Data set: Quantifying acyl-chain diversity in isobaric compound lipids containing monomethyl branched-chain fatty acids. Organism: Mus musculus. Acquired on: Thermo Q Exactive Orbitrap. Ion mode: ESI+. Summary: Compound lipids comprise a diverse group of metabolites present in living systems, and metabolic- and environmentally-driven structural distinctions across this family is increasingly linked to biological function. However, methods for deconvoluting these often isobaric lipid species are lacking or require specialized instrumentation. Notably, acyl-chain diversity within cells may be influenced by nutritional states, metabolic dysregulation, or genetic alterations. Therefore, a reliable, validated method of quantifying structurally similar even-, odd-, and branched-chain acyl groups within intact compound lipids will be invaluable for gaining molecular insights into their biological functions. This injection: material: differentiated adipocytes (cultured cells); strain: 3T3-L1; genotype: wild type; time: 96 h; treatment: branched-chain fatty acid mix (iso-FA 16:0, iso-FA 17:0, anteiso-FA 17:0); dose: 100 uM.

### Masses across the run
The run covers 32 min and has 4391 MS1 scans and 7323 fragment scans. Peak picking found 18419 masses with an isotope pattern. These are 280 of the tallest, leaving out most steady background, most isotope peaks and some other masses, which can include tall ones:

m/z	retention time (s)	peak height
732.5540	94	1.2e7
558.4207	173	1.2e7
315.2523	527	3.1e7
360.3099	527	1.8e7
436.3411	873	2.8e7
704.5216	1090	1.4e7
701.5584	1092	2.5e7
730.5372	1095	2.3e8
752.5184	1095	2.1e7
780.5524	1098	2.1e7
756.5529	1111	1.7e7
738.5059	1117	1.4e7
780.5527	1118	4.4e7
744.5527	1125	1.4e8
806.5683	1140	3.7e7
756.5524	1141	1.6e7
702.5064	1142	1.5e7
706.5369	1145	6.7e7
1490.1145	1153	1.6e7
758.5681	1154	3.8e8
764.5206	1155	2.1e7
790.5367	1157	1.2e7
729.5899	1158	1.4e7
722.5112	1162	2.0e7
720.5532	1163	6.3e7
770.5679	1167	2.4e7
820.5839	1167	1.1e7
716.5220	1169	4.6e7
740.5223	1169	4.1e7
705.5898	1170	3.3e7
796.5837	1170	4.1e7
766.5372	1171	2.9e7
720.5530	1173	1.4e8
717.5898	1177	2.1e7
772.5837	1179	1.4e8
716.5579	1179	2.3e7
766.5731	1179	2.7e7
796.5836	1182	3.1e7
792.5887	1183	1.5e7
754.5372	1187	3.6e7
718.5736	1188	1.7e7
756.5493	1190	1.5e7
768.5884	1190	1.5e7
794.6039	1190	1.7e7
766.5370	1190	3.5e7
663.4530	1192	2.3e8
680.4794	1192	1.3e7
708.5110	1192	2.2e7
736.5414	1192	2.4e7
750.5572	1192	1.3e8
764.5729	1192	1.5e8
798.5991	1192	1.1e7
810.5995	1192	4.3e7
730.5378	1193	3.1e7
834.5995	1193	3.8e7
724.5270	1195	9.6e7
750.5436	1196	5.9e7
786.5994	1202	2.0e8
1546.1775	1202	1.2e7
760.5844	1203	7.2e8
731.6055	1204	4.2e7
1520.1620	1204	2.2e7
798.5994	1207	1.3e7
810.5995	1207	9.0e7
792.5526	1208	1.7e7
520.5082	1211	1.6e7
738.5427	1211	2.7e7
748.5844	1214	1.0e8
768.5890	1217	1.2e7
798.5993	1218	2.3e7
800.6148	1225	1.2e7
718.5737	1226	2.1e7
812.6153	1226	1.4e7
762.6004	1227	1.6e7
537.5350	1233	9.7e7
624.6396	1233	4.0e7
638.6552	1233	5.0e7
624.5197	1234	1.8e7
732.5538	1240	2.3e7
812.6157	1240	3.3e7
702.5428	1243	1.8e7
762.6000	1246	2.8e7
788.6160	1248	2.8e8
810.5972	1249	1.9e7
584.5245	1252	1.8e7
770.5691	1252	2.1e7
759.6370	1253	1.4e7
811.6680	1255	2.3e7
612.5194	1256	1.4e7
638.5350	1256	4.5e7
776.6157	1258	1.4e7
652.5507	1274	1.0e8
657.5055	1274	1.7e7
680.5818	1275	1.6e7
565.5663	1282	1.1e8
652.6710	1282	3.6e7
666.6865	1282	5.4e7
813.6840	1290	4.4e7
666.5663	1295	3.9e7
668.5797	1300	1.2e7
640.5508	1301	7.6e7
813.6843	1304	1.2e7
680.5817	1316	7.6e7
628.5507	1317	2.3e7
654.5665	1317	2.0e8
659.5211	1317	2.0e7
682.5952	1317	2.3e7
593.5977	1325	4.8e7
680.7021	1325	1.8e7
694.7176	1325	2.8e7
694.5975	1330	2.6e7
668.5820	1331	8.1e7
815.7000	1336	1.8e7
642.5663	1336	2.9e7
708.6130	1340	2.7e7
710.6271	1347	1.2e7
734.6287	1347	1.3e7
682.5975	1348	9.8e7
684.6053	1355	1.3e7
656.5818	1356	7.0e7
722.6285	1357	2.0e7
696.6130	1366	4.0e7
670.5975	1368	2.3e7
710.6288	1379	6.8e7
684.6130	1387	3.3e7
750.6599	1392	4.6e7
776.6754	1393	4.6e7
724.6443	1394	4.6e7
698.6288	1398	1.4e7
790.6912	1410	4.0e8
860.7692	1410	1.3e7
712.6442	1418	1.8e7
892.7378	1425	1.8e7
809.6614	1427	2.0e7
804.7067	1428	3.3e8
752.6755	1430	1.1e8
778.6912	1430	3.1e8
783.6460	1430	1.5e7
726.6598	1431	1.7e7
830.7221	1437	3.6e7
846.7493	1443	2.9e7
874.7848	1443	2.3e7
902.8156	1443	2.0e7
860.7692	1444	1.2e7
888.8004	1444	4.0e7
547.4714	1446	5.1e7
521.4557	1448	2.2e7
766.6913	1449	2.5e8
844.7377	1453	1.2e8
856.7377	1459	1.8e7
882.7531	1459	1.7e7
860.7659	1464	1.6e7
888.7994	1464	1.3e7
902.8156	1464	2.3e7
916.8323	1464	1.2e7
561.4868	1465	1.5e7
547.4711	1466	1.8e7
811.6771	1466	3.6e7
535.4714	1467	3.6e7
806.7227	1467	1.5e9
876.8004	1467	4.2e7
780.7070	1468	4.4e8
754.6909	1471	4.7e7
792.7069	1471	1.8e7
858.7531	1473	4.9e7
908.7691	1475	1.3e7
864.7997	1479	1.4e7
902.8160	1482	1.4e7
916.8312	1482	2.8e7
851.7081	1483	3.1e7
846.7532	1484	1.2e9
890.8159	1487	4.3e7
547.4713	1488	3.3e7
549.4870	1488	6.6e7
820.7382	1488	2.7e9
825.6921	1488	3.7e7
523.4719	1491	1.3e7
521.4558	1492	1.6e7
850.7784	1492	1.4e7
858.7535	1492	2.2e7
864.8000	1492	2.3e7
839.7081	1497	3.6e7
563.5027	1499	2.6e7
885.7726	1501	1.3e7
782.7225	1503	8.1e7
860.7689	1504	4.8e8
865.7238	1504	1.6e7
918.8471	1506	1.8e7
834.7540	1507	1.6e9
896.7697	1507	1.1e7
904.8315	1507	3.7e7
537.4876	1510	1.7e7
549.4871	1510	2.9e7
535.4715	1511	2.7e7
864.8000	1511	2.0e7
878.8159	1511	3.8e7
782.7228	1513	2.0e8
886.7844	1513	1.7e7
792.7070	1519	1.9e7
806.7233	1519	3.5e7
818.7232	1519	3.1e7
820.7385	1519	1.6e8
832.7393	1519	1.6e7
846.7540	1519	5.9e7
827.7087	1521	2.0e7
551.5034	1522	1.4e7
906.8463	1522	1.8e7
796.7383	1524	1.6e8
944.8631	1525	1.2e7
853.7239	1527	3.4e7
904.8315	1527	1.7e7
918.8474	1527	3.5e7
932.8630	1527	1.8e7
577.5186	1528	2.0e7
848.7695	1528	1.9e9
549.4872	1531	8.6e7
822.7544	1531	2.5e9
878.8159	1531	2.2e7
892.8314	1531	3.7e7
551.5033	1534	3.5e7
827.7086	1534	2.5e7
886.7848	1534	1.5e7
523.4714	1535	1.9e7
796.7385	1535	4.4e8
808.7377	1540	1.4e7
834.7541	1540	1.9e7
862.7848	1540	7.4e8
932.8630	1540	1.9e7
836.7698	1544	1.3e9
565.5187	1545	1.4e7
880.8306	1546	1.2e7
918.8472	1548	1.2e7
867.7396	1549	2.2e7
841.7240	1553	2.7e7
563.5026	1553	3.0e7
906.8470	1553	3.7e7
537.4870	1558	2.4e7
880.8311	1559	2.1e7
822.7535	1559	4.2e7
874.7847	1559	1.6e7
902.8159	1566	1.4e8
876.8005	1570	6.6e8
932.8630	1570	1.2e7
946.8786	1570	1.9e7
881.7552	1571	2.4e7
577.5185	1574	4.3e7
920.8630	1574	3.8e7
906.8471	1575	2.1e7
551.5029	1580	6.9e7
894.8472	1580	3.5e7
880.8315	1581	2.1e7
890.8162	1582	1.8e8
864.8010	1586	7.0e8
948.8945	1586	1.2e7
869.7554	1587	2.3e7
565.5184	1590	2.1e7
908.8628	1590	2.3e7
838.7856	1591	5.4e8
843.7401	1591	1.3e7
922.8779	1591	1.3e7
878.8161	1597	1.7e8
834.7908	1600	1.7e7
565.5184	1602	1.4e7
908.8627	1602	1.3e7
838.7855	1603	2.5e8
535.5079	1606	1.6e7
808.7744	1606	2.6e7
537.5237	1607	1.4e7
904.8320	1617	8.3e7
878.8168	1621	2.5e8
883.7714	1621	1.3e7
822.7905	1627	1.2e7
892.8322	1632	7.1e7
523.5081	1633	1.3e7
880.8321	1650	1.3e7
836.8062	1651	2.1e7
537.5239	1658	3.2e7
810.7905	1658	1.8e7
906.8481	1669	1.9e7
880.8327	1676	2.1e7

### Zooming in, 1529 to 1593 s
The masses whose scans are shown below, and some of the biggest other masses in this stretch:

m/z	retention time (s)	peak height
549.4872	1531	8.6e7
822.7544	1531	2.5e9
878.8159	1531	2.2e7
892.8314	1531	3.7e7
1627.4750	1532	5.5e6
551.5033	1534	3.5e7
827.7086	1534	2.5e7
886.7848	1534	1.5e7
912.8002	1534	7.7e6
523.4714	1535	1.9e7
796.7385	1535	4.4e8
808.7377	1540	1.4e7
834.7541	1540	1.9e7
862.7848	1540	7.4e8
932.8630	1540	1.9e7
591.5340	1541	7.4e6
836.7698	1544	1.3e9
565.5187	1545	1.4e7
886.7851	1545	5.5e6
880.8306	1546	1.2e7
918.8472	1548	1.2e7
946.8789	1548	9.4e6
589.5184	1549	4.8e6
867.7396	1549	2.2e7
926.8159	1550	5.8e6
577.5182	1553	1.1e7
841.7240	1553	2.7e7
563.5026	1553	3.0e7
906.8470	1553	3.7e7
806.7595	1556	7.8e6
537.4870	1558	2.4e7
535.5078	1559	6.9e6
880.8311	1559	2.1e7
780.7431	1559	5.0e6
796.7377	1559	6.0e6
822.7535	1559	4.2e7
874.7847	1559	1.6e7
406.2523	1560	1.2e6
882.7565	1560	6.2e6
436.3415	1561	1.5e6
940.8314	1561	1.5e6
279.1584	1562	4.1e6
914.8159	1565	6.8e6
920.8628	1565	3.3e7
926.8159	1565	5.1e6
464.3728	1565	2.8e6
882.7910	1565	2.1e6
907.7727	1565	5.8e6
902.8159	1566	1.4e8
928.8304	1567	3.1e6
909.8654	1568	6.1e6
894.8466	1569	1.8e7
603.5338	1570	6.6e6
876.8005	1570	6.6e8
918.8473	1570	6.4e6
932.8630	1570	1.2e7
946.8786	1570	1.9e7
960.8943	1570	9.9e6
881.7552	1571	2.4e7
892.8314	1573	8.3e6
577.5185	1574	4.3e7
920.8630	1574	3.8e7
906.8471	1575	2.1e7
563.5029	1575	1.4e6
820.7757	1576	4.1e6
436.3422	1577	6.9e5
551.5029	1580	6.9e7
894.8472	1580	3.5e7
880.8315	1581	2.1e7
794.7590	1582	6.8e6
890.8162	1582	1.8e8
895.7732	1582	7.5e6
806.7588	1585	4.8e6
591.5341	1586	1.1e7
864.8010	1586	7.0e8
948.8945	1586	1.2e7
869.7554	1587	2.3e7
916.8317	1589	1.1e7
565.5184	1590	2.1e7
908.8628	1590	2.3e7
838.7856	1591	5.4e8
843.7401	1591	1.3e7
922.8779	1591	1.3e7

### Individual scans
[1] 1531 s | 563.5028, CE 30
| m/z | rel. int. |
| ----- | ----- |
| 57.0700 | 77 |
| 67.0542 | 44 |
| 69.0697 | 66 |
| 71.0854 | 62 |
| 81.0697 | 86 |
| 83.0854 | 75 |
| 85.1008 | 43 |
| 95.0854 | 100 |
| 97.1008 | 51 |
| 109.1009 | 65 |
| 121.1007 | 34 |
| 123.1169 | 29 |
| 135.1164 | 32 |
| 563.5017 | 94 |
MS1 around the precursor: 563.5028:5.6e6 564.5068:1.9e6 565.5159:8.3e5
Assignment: The ion is C36H67O4+. Confidence 0.99. Class: Glycerolipids.
Peaks:
  57.0700: C4H9+
  67.0542: C5H7+
  69.0697: C5H9+
  71.0854: C5H11+
  81.0697: C6H9+
  83.0854: C6H11+
  85.1008: C6H13+
  95.0854: C7H11+
  97.1008: C7H13+
  109.1009: C8H13+
  121.1007: C9H13+
  123.1169: C9H15+
  135.1164: C10H15+
  563.5017: precursor

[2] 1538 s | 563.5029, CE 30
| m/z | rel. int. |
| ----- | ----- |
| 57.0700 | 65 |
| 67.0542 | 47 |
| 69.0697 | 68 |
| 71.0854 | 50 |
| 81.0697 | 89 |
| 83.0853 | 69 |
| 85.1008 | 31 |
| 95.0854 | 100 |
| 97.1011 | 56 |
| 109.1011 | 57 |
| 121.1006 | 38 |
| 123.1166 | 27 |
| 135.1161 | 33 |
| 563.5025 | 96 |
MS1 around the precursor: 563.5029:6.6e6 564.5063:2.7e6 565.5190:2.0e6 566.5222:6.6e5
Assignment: The ion is C36H67O4+. Confidence 0.99. Class: Glycerolipids.
Peaks:
  57.0700: C4H9+
  67.0542: C5H7+
  69.0697: C5H9+
  71.0854: C5H11+
  81.0697: C6H9+
  83.0853: C6H11+
  85.1008: C6H13+
  95.0854: C7H11+
  97.1011: C7H13+
  109.1011: C8H13+
  121.1006: C9H13+
  123.1166: C9H15+
  135.1161: C10H15+
  563.5025: precursor

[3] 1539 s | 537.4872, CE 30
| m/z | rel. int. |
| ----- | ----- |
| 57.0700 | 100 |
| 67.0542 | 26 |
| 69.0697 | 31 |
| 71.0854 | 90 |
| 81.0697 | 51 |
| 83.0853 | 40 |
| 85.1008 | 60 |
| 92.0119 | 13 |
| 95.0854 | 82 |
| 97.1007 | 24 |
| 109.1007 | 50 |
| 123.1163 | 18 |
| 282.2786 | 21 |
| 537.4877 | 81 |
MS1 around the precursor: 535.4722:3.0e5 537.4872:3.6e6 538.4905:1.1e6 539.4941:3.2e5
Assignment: The ion is C34H65O4+. Confidence 1.00. Class: Glycerolipids.
Peaks:
  57.0700: C4H9+
  67.0542: C5H7+
  69.0697: C5H9+
  71.0854: C5H11+
  81.0697: C6H9+
  83.0853: C6H11+
  85.1008: C6H13+
  95.0854: C7H11+
  97.1007: C7H13+
  109.1007: C8H13+
  123.1163: C9H15+
  537.4877: precursor

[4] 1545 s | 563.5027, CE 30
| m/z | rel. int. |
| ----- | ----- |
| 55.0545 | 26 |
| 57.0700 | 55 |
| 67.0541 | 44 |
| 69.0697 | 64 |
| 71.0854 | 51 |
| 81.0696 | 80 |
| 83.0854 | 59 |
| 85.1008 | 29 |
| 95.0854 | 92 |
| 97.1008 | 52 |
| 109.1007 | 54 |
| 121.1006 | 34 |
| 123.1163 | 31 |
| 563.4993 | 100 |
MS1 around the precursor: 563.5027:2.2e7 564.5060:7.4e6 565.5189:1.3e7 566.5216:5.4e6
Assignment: The ion is C36H67O4+. Confidence 0.99. Class: Glycerolipids.
Peaks:
  55.0545: C4H7+
  57.0700: C4H9+
  67.0541: C5H7+
  69.0697: C5H9+
  71.0854: C5H11+
  81.0696: C6H9+
  83.0854: C6H11+
  85.1008: C6H13+
  95.0854: C7H11+
  97.1008: C7H13+
  109.1007: C8H13+
  121.1006: C9H13+
  123.1163: C9H15+
  563.4993: precursor

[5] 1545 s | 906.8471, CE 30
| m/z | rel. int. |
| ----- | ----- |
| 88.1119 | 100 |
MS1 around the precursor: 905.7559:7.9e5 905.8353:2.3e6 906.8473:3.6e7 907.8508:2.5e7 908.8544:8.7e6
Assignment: The ion is C57H112NO6+. Confidence 0.91.

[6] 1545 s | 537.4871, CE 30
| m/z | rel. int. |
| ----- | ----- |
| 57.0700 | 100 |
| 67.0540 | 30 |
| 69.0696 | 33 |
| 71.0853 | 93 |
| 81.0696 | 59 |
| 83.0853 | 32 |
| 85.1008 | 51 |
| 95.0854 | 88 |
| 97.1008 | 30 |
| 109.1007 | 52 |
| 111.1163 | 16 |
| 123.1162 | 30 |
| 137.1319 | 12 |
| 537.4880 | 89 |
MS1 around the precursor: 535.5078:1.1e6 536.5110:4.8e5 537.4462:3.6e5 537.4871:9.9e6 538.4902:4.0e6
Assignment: The ion is C34H65O4+. Confidence 1.00. Class: Glycerolipids.
Peaks:
  57.0700: C4H9+
  67.0540: C5H7+
  69.0696: C5H9+
  71.0853: C5H11+
  81.0696: C6H9+
  83.0853: C6H11+
  85.1008: C6H13+
  95.0854: C7H11+
  97.1008: C7H13+
  109.1007: C8H13+
  111.1163: C8H15+
  123.1162: C9H15+
  137.1319: C10H17+
  537.4880: precursor

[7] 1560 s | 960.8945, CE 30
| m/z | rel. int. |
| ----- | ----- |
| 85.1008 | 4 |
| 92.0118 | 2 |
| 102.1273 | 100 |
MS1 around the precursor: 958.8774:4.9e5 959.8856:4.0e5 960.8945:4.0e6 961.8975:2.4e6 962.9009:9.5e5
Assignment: Tentative composition C61H118NO6+. Confidence 0.59.

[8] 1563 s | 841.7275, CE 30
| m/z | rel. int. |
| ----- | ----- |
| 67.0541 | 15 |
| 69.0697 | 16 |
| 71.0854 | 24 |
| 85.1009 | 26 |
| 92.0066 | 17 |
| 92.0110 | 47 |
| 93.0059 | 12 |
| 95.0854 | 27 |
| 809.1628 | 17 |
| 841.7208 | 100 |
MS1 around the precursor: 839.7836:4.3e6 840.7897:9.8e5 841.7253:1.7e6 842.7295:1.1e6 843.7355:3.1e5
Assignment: Tentative composition C54H97O6+. Confidence 0.86.
Ranked candidates for C54H96O6 [M+H]+:
  CCCCCC(=O)OCC(CCCCC(=O)OC(CCC(C)(C)C)C1CCC2(C)C(CCC3C2CCC2(C)C(C(C)CCCC(C)C)CCC32)C1)COC(=O)CCCCC, p=27%
  [3,5-di(hexadecanoyloxy)phenyl] hexadecanoate, CCCCCCCCCCCCCCCC(=O)Oc1cc(OC(=O)CCCCCCCCCCCCCCC)cc(OC(=O)CCCCCCCCCCCCCCC)c1, p=4%
  something else, p=69%
Peaks:
  67.0541: C5H7+
  69.0697: C5H9+
  71.0854: C5H11+
  85.1009: C6H13+
  95.0854: C7H11+
  841.7208: precursor

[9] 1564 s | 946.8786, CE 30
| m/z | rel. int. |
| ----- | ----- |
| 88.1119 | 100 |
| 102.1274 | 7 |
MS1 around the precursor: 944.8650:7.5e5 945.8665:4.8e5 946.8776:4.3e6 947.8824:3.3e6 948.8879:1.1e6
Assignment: Tentative composition C60H116NO6+. A better scan would help confirm this. Confidence 0.80.

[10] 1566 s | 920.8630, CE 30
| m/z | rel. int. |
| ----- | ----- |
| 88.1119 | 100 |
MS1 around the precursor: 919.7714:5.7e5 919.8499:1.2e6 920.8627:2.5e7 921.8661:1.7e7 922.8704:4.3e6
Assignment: Tentative composition C58H114NO6+. Confidence 0.89. Class: Glycerolipids.

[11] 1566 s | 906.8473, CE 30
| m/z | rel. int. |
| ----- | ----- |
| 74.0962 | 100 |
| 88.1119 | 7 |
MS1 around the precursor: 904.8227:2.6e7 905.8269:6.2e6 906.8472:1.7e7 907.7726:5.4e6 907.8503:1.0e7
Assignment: Tentative composition C57H112NO6+. Confidence 0.84. Class: Glycerolipids.

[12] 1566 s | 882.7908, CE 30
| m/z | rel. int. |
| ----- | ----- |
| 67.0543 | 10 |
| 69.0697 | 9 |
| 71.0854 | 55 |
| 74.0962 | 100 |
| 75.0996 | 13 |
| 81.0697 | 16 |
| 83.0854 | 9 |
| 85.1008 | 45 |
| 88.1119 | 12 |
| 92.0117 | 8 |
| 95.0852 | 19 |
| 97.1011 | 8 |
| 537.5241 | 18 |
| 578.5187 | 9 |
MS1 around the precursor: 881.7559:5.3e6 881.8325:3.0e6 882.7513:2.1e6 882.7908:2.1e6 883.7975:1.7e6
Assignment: Tentative composition C57H104NO5+. Confidence 0.90. Class: Glycerolipids. A better scan would help confirm this. The spectrum may be mixed.
Peaks:
  67.0543: C5H7+
  69.0697: C5H9+
  71.0854: C5H11+
  81.0697: C6H9+
  83.0854: C6H11+
  85.1008: C6H13+
  95.0852: C7H11+
  97.1011: C7H13+
  537.5241: C35H69O3+

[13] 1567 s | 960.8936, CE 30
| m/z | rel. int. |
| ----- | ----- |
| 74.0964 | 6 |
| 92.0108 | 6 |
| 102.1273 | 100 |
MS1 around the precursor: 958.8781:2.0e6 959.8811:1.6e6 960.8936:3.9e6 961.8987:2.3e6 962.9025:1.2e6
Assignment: Tentative composition C61H118NO6+. Confidence 0.59.

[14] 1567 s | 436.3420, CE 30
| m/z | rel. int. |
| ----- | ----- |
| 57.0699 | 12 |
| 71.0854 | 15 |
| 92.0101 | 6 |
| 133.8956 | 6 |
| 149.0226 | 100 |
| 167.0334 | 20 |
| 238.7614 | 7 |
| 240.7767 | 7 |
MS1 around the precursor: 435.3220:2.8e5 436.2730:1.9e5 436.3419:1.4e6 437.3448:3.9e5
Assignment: Ion C26H46NO4+, likely [M+NH4]+ of C26H42O4; structure open. Confidence 0.91. Class: Benzene and substituted derivatives.
Ranked candidates for C26H42O4 [M+NH4]+:
  Dinonyl phthalate, CCCCCCCCCOC(=O)c1ccccc1C(=O)OCCCCCCCCC, p=11%
  Octyl decyl phthalate, CCCCCCCCCCOC(=O)c1ccccc1C(=O)OCCCCCCCC, p=5%
  1-O-heptyl 2-O-undecyl benzene-1,2-dicarboxylate, CCCCCCCCCCCOC(=O)c1ccccc1C(=O)OCCCCCCC, p=4%
  bis(2-ethylheptyl) benzene-1,2-dicarboxylate, CCCCCC(CC)COC(=O)c1ccccc1C(=O)OCC(CC)CCCCC, p=3%
  something else, p=77%
Peaks:
  57.0699: C4H9+
  71.0854: C5H11+
  149.0226: C8H5O3+
  167.0334: C8H7O4+

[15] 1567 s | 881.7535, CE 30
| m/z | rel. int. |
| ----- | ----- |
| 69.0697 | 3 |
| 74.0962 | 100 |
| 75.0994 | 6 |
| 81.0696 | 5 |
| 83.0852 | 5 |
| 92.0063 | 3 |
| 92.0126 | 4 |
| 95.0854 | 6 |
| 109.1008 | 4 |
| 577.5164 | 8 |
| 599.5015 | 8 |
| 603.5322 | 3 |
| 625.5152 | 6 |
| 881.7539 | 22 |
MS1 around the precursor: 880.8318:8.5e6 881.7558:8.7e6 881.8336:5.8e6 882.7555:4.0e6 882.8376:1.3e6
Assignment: The ion is C55H102NaO6+. This ion alone may not settle the call. Some main peaks are unassigned, so the spectrum may be mixed.

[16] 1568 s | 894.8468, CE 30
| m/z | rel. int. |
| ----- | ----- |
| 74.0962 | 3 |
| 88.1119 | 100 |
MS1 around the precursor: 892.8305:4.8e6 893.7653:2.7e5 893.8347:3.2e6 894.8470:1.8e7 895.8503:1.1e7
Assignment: Tentative composition C56H112NO6+. Confidence 0.84.

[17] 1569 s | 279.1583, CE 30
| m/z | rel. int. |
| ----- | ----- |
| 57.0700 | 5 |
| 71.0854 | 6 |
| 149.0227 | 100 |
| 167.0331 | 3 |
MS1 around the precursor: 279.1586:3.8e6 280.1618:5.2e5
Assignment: Tentatively MEHP, CCCCC(CC)COC(=O)c1ccccc1C(=O)O (C16H22O4, [M+H]+). Confidence 0.66. Class: Benzene and substituted derivatives.
Ranked candidates for C16H22O4 [M+H]+:
  MEHP, CCCCC(CC)COC(=O)c1ccccc1C(=O)O, p=66%
  Octyl hydrogen phthalate, CCCCCCCCOC(=O)c1ccccc1C(=O)O, p=4%
  something else, p=30%
Peaks:
  57.0700: C4H9+
  71.0854: C5H11+
  149.0227: C8H5O3+

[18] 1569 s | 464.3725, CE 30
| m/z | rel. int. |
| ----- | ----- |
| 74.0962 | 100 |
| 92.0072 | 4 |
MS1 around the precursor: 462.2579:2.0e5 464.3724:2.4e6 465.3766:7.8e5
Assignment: Tentative composition C28H50NO4+. Confidence 0.81. Class: Steroids and steroid derivatives.
Peaks:
  74.0962: C4H12N+

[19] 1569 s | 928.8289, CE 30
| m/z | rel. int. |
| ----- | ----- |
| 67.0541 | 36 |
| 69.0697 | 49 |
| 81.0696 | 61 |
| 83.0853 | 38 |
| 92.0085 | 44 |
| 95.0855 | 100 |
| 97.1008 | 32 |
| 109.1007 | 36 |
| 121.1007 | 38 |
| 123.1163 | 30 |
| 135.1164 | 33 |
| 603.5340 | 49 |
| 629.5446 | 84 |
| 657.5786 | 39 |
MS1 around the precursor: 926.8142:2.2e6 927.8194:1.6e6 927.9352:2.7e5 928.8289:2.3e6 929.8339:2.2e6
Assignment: Tentative composition C57H111NNaO6+. This ion alone may not settle the call. Confidence 0.79.
Peaks:
  67.0541: C5H7+
  69.0697: C5H9+
  81.0696: C6H9+
  83.0853: C6H11+
  95.0855: C7H11+
  97.1008: C7H13+
  109.1007: C8H13+
  121.1007: C9H13+
  123.1163: C9H15+
  135.1164: C10H15+
  603.5340: C39H71O4+
  629.5446: C39H74NaO4+
  657.5786: C41H78NaO4+

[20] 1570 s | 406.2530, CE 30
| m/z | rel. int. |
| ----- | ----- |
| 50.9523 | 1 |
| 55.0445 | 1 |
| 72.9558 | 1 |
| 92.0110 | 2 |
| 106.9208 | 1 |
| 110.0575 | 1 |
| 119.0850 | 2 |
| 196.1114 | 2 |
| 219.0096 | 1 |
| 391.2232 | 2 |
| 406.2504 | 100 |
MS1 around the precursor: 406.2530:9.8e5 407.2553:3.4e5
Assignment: The ion is C30H32N+. A better scan would help confirm this.

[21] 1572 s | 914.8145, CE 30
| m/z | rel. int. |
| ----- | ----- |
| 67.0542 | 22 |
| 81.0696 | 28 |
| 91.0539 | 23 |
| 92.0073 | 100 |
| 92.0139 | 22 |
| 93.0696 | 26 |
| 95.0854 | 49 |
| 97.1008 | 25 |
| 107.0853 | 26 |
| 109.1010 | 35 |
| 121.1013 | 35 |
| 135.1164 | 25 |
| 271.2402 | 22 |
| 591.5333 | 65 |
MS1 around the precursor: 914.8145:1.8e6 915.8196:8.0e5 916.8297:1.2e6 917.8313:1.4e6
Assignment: The ion is C58H108NO6+. Confidence 0.96. Class: Glycerolipids.
Peaks:
  67.0542: C5H7+
  81.0696: C6H9+
  91.0539: C7H7+
  93.0696: C7H9+
  95.0854: C7H11+
  97.1008: C7H13+
  107.0853: C8H11+
  109.1010: C8H13+
  121.1013: C9H13+
  135.1164: C10H15+
  591.5333: C38H71O4+

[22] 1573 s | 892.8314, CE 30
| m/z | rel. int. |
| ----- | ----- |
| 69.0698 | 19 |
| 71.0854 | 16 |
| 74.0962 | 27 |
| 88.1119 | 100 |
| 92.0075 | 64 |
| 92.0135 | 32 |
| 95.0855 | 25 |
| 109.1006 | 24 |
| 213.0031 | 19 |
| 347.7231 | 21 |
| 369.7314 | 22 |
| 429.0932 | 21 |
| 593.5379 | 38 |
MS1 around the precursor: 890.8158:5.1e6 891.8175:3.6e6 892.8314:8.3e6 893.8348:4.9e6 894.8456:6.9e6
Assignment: Tentative composition C56H110NO6+. Confidence 0.90. Class: Glycerolipids.
Peaks:
  69.0698: C5H9+
  71.0854: C5H11+
  95.0855: C7H11+
  109.1006: C8H13+

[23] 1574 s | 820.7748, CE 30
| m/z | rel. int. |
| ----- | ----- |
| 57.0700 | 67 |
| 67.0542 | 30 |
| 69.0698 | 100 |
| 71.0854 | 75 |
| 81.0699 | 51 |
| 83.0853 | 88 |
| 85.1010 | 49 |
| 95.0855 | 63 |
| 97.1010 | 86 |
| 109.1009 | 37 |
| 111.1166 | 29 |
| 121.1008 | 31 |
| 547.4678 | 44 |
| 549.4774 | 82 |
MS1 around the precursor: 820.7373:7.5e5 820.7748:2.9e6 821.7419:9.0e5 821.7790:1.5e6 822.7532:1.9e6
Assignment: Tentative composition C52H102NO5+. Confidence 0.52.
Peaks:
  57.0700: C4H9+
  67.0542: C5H7+
  69.0698: C5H9+
  71.0854: C5H11+
  81.0699: C6H9+
  83.0853: C6H11+
  85.1010: C6H13+
  95.0855: C7H11+
  97.1010: C7H13+
  109.1009: C8H13+
  111.1166: C8H15+
  121.1008: C9H13+

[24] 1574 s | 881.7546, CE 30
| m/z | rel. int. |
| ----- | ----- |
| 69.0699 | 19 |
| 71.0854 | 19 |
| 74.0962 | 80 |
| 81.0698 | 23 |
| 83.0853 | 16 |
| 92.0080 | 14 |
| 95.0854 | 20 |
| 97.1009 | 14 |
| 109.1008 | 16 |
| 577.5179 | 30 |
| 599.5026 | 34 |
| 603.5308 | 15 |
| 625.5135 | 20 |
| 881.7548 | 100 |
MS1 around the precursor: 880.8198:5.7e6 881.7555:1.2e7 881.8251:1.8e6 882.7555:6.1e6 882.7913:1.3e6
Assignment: The ion is C55H102NaO6+. Confidence 0.94. Class: Glycerolipids. A better scan would help confirm this.
Peaks:
  69.0699: C5H9+
  71.0854: C5H11+
  81.0698: C6H9+
  83.0853: C6H11+
  95.0854: C7H11+
  97.1009: C7H13+
  109.1008: C8H13+
  577.5179: C37H69O4+
  599.5026: C39H67O4+
  603.5308: C37H72NaO4+
  625.5135: C39H70NaO4+
  881.7548: precursor

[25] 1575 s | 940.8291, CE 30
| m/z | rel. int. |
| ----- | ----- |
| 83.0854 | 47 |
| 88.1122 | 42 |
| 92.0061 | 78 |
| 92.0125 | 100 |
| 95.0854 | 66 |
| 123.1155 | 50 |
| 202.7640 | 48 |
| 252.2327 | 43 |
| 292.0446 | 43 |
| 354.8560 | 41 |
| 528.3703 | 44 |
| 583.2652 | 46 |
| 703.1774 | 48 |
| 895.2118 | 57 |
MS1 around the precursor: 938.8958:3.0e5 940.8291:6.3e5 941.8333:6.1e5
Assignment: Tentative composition C60H110NO6+. A better scan would help confirm this. Some main peaks are unassigned, so the spectrum may be mixed.

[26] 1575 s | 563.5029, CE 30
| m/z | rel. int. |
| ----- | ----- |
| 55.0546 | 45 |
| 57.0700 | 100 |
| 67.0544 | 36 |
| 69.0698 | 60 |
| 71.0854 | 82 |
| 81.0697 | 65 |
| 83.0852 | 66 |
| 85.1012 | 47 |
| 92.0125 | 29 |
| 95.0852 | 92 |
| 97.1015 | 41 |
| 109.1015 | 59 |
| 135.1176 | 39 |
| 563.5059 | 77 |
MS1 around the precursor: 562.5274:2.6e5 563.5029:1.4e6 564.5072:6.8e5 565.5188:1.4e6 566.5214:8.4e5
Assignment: Tentative formulas, best first: C36H67O4+ 0.87. Under C36H67O4+: peaks explained: 109.1015 C8H13+, 97.1015 C7H13+, 95.0852 C7H11+, 85.1012 C6H13+, 83.0852 C6H11+, 81.0697 C6H9+, 71.0854 C5H11+, 69.0698 C5H9+, 67.0544 C5H7+, 57.0700 C4H9+, 55.0546 C4H7+.

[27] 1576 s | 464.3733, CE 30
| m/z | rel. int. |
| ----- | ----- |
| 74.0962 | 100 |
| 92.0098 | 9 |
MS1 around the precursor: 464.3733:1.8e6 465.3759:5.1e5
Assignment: Tentative composition C28H50NO4+. Confidence 0.54.
Peaks:
  74.0962: C4H12N+

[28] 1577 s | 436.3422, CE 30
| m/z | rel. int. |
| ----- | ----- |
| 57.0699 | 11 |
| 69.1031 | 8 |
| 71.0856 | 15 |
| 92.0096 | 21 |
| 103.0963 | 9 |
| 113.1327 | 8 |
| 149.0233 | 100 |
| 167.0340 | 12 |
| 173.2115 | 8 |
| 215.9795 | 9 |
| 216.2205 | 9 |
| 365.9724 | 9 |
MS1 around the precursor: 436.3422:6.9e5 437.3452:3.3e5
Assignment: Ion C26H46NO4+, likely [M+NH4]+ of C26H42O4; structure open. Confidence 0.89. Class: Benzene and substituted derivatives.
Ranked candidates for C26H42O4 [M+NH4]+:
  Dinonyl phthalate, CCCCCCCCCOC(=O)c1ccccc1C(=O)OCCCCCCCCC, p=11%
  Octyl decyl phthalate, CCCCCCCCCCOC(=O)c1ccccc1C(=O)OCCCCCCCC, p=5%
  1-O-heptyl 2-O-undecyl benzene-1,2-dicarboxylate, CCCCCCCCCCCOC(=O)c1ccccc1C(=O)OCCCCCCC, p=4%
  bis(2-ethylheptyl) benzene-1,2-dicarboxylate, CCCCCC(CC)COC(=O)c1ccccc1C(=O)OCC(CC)CCCCC, p=3%
  something else, p=77%
Peaks:
  57.0699: C4H9+
  71.0856: C5H11+
  113.1327: C8H17+
  149.0233: C8H5O3+
  167.0340: C8H7O4+

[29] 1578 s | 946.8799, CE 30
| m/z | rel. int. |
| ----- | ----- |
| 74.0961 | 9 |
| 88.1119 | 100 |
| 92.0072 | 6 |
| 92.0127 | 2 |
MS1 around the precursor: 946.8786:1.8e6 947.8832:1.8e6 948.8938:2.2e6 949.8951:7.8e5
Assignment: Tentative composition C60H116NO6+. Confidence 0.83.

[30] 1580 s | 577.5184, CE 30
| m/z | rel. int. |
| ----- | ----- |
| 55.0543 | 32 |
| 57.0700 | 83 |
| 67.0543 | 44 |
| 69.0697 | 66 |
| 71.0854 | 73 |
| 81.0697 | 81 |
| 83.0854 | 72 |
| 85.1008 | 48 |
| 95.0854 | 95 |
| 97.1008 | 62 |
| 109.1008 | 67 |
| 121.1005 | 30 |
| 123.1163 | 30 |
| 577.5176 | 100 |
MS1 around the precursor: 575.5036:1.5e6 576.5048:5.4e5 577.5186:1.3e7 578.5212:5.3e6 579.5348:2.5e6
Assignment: The ion is C37H69O4+. Confidence 1.00. Class: Glycerolipids.
Peaks:
  55.0543: C4H7+
  57.0700: C4H9+
  67.0543: C5H7+
  69.0697: C5H9+
  71.0854: C5H11+
  81.0697: C6H9+
  83.0854: C6H11+
  85.1008: C6H13+
  95.0854: C7H11+
  97.1008: C7H13+
  109.1008: C8H13+
  121.1005: C9H13+
  123.1163: C9H15+
  577.5176: precursor

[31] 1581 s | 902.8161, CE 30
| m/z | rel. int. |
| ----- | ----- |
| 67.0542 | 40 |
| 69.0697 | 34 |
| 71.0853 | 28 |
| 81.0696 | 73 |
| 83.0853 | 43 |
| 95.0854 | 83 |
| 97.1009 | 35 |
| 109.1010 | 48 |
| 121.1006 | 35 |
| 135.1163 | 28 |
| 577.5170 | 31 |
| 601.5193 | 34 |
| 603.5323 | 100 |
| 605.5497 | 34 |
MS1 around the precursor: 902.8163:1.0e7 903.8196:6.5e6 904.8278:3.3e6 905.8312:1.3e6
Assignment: Ion C57H108NO6+, likely [M+NH4]+ of C57H104O6; structure open. Confidence 0.97. Class: Glycerolipids.
Peaks:
  67.0542: C5H7+
  69.0697: C5H9+
  71.0853: C5H11+
  81.0696: C6H9+
  83.0853: C6H11+
  95.0854: C7H11+
  97.1009: C7H13+
  109.1010: C8H13+
  121.1006: C9H13+
  135.1163: C10H15+
  577.5170: C37H69O4+
  601.5193: C39H69O4+
  603.5323: C39H71O4+
  605.5497: C39H73O4+

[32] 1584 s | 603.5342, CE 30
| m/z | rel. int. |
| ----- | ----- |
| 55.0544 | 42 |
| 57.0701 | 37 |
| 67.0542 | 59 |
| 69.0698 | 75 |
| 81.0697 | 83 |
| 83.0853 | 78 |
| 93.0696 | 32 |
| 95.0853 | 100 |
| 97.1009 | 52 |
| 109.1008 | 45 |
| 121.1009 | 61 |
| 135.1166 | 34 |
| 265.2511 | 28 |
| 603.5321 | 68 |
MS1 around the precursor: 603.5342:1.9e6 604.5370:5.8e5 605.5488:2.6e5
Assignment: Ion C39H71O4+, likely [M+H-H2O]+ of C39H72O5; structure open. Confidence 0.93. Class: Glycerolipids.
Peaks:
  55.0544: C4H7+
  57.0701: C4H9+
  67.0542: C5H7+
  69.0698: C5H9+
  81.0697: C6H9+
  83.0853: C6H11+
  93.0696: C7H9+
  95.0853: C7H11+
  97.1009: C7H13+
  109.1008: C8H13+
  121.1009: C9H13+
  135.1166: C10H15+
  265.2511: C18H33O+
  603.5321: precursor

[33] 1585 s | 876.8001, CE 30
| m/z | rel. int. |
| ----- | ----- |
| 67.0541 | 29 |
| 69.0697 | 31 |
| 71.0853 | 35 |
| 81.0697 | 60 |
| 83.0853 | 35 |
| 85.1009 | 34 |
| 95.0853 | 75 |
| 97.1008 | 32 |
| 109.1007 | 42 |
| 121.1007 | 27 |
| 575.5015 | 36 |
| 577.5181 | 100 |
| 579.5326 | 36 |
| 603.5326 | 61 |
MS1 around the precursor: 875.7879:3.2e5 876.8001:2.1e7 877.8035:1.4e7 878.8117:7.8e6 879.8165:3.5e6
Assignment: Level 3: TG 52:2 | C55H102O6 | [M+NH4]+. Only the total of carbons and double bonds is known.
Peaks:
  67.0541: C5H7+
  69.0697: C5H9+
  71.0853: C5H11+
  81.0697: C6H9+
  83.0853: C6H11+
  85.1009: C6H13+
  95.0853: C7H11+
  97.1008: C7H13+
  109.1007: C8H13+
  121.1007: C9H13+
  575.5015: C37H67O4+
  577.5181: C37H69O4+
  579.5326: C37H71O4+
  603.5326: C39H71O4+

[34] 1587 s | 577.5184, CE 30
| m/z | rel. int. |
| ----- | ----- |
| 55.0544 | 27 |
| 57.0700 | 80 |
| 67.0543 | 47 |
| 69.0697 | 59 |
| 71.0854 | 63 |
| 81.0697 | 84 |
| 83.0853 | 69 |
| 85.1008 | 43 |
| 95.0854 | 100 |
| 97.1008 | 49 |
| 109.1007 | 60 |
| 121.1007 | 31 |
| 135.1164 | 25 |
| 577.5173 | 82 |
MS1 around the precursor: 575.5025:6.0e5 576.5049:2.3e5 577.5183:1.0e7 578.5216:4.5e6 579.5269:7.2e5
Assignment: The ion is C37H69O4+. Confidence 1.00. Class: Glycerolipids.
Peaks:
  55.0544: C4H7+
  57.0700: C4H9+
  67.0543: C5H7+
  69.0697: C5H9+
  71.0854: C5H11+
  81.0697: C6H9+
  83.0853: C6H11+
  85.1008: C6H13+
  95.0854: C7H11+
  97.1008: C7H13+
  109.1007: C8H13+
  121.1007: C9H13+
  135.1164: C10H15+
  577.5173: precursor

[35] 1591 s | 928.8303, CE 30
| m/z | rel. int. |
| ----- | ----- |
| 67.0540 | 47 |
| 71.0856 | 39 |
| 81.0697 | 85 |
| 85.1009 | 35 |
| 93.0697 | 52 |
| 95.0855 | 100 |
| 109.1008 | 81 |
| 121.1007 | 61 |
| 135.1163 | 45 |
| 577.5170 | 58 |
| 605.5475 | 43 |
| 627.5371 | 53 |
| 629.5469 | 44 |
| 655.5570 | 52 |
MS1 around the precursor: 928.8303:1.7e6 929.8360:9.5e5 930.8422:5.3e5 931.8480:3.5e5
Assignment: The ion is C59H110NO6+. Confidence 1.00. Class: Glycerolipids.
Peaks:
  67.0540: C5H7+
  71.0856: C5H11+
  81.0697: C6H9+
  85.1009: C6H13+
  93.0697: C7H9+
  95.0855: C7H11+
  109.1008: C8H13+
  121.1007: C9H13+
  135.1163: C10H15+
  577.5170: C37H69O4+
  605.5475: C39H73O4+
  629.5469: C41H73O4+

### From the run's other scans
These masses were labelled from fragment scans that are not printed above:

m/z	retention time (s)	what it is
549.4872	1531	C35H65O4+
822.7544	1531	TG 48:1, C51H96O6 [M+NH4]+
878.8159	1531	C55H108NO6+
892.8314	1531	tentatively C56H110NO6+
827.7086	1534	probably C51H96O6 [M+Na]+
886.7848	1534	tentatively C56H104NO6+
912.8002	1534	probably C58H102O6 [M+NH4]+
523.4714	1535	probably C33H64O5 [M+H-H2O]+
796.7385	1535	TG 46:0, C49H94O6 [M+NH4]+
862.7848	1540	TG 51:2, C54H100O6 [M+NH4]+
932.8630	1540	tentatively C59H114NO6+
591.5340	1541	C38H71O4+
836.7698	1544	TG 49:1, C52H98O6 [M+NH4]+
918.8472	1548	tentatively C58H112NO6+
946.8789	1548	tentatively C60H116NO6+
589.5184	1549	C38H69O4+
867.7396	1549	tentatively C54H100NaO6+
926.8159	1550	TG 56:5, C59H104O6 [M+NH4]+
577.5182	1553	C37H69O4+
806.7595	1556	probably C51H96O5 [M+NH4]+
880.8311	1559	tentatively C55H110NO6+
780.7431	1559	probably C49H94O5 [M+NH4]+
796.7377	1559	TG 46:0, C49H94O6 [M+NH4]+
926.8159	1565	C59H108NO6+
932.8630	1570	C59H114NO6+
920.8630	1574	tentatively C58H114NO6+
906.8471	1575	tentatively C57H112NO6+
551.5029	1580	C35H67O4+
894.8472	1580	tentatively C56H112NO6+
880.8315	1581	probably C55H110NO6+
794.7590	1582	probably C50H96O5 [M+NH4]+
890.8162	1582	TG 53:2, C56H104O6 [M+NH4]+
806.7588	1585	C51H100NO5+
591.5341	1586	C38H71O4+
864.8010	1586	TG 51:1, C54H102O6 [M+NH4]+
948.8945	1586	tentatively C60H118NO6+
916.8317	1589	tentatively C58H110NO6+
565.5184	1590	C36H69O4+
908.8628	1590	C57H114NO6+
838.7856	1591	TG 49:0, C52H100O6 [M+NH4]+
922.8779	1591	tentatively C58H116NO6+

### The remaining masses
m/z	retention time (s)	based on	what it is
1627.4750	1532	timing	probably [2M+NH4]+ of the molecule that gives 822.7544 (TG 48:1)
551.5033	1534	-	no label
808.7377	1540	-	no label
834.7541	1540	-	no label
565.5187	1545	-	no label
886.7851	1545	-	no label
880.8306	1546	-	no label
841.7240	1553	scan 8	tentatively C54H97O6+
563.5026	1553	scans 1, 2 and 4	C36H67O4+
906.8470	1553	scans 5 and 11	C57H112NO6+
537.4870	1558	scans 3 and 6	C34H65O4+
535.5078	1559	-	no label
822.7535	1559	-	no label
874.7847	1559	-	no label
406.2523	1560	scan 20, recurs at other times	probably C30H32N+ (perhaps background, or a peak's tail)
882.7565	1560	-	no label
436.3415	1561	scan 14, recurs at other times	probably C26H42O4 [M+NH4]+ (perhaps background, or a peak's tail)
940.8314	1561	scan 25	tentatively C60H110NO6+ (the spectrum may be mixed)
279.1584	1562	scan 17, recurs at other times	tentatively MEHP, C16H22O4 [M+H]+, usually a lab contaminant (perhaps background, or a peak's tail)
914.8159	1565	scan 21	C58H108NO6+
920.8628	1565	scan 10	tentatively C58H114NO6+
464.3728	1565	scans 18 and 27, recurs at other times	tentatively C28H50NO4+ (perhaps background, or a peak's tail)
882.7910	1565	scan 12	tentatively C57H104NO5+ (the spectrum may be mixed)
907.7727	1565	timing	probably [M+Na]+ of the molecule that gives 902.8159 (C57H104O6)
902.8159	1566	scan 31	probably C57H104O6 [M+NH4]+
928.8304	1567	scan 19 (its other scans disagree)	tentatively C57H111NNaO6+
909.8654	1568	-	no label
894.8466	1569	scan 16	tentatively C56H112NO6+
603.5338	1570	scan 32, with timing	C39H71O4+, probably an in-source fragment of the molecule that gives 876.8005 (TG 52:2)
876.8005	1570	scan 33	TG 52:2, C55H102O6 [M+NH4]+
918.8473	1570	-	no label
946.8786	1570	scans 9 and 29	tentatively C60H116NO6+
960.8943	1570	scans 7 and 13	tentatively C61H118NO6+
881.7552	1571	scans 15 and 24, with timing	probably [M+Na]+ of the molecule that gives 876.8005 (TG 52:2)
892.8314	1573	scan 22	tentatively C56H110NO6+
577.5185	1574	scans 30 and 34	C37H69O4+
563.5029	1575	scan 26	no label
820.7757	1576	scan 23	tentatively C52H102NO5+
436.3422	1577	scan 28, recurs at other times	probably C26H42O4 [M+NH4]+ (perhaps background, or a peak's tail)
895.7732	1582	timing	probably [M+Na]+ of the molecule that gives 890.8162 (TG 53:2)
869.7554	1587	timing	probably [M+Na]+ of the molecule that gives 864.8010 (TG 51:1)
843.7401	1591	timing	probably [M+Na]+ of the molecule that gives 838.7856 (TG 49:0)

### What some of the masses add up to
- At 1531 s, 2 masses probably come from one molecule, TG 48:1 (C51H96O6): 822.7544 [M+NH4]+ and 1627.4750 [2M+NH4]+.
- At 1566 s, 2 masses probably come from one molecule, C57H104O6: 902.8159 [M+NH4]+ and 907.7727 [M+Na]+.
- At 1570 s, 3 masses probably come from one molecule, TG 52:2 (C55H102O6): 876.8005 [M+NH4]+, 881.7552 [M+Na]+ and 603.5338 fragment.
- At 1582 s, 2 masses probably come from one molecule, TG 53:2 (C56H104O6): 890.8162 [M+NH4]+ and 895.7732 [M+Na]+.
- At 1586 s, 2 masses probably come from one molecule, TG 51:1 (C54H102O6): 864.8010 [M+NH4]+ and 869.7554 [M+Na]+.
- At 1591 s, 2 masses probably come from one molecule, TG 49:0 (C52H100O6): 838.7856 [M+NH4]+ and 843.7401 [M+Na]+.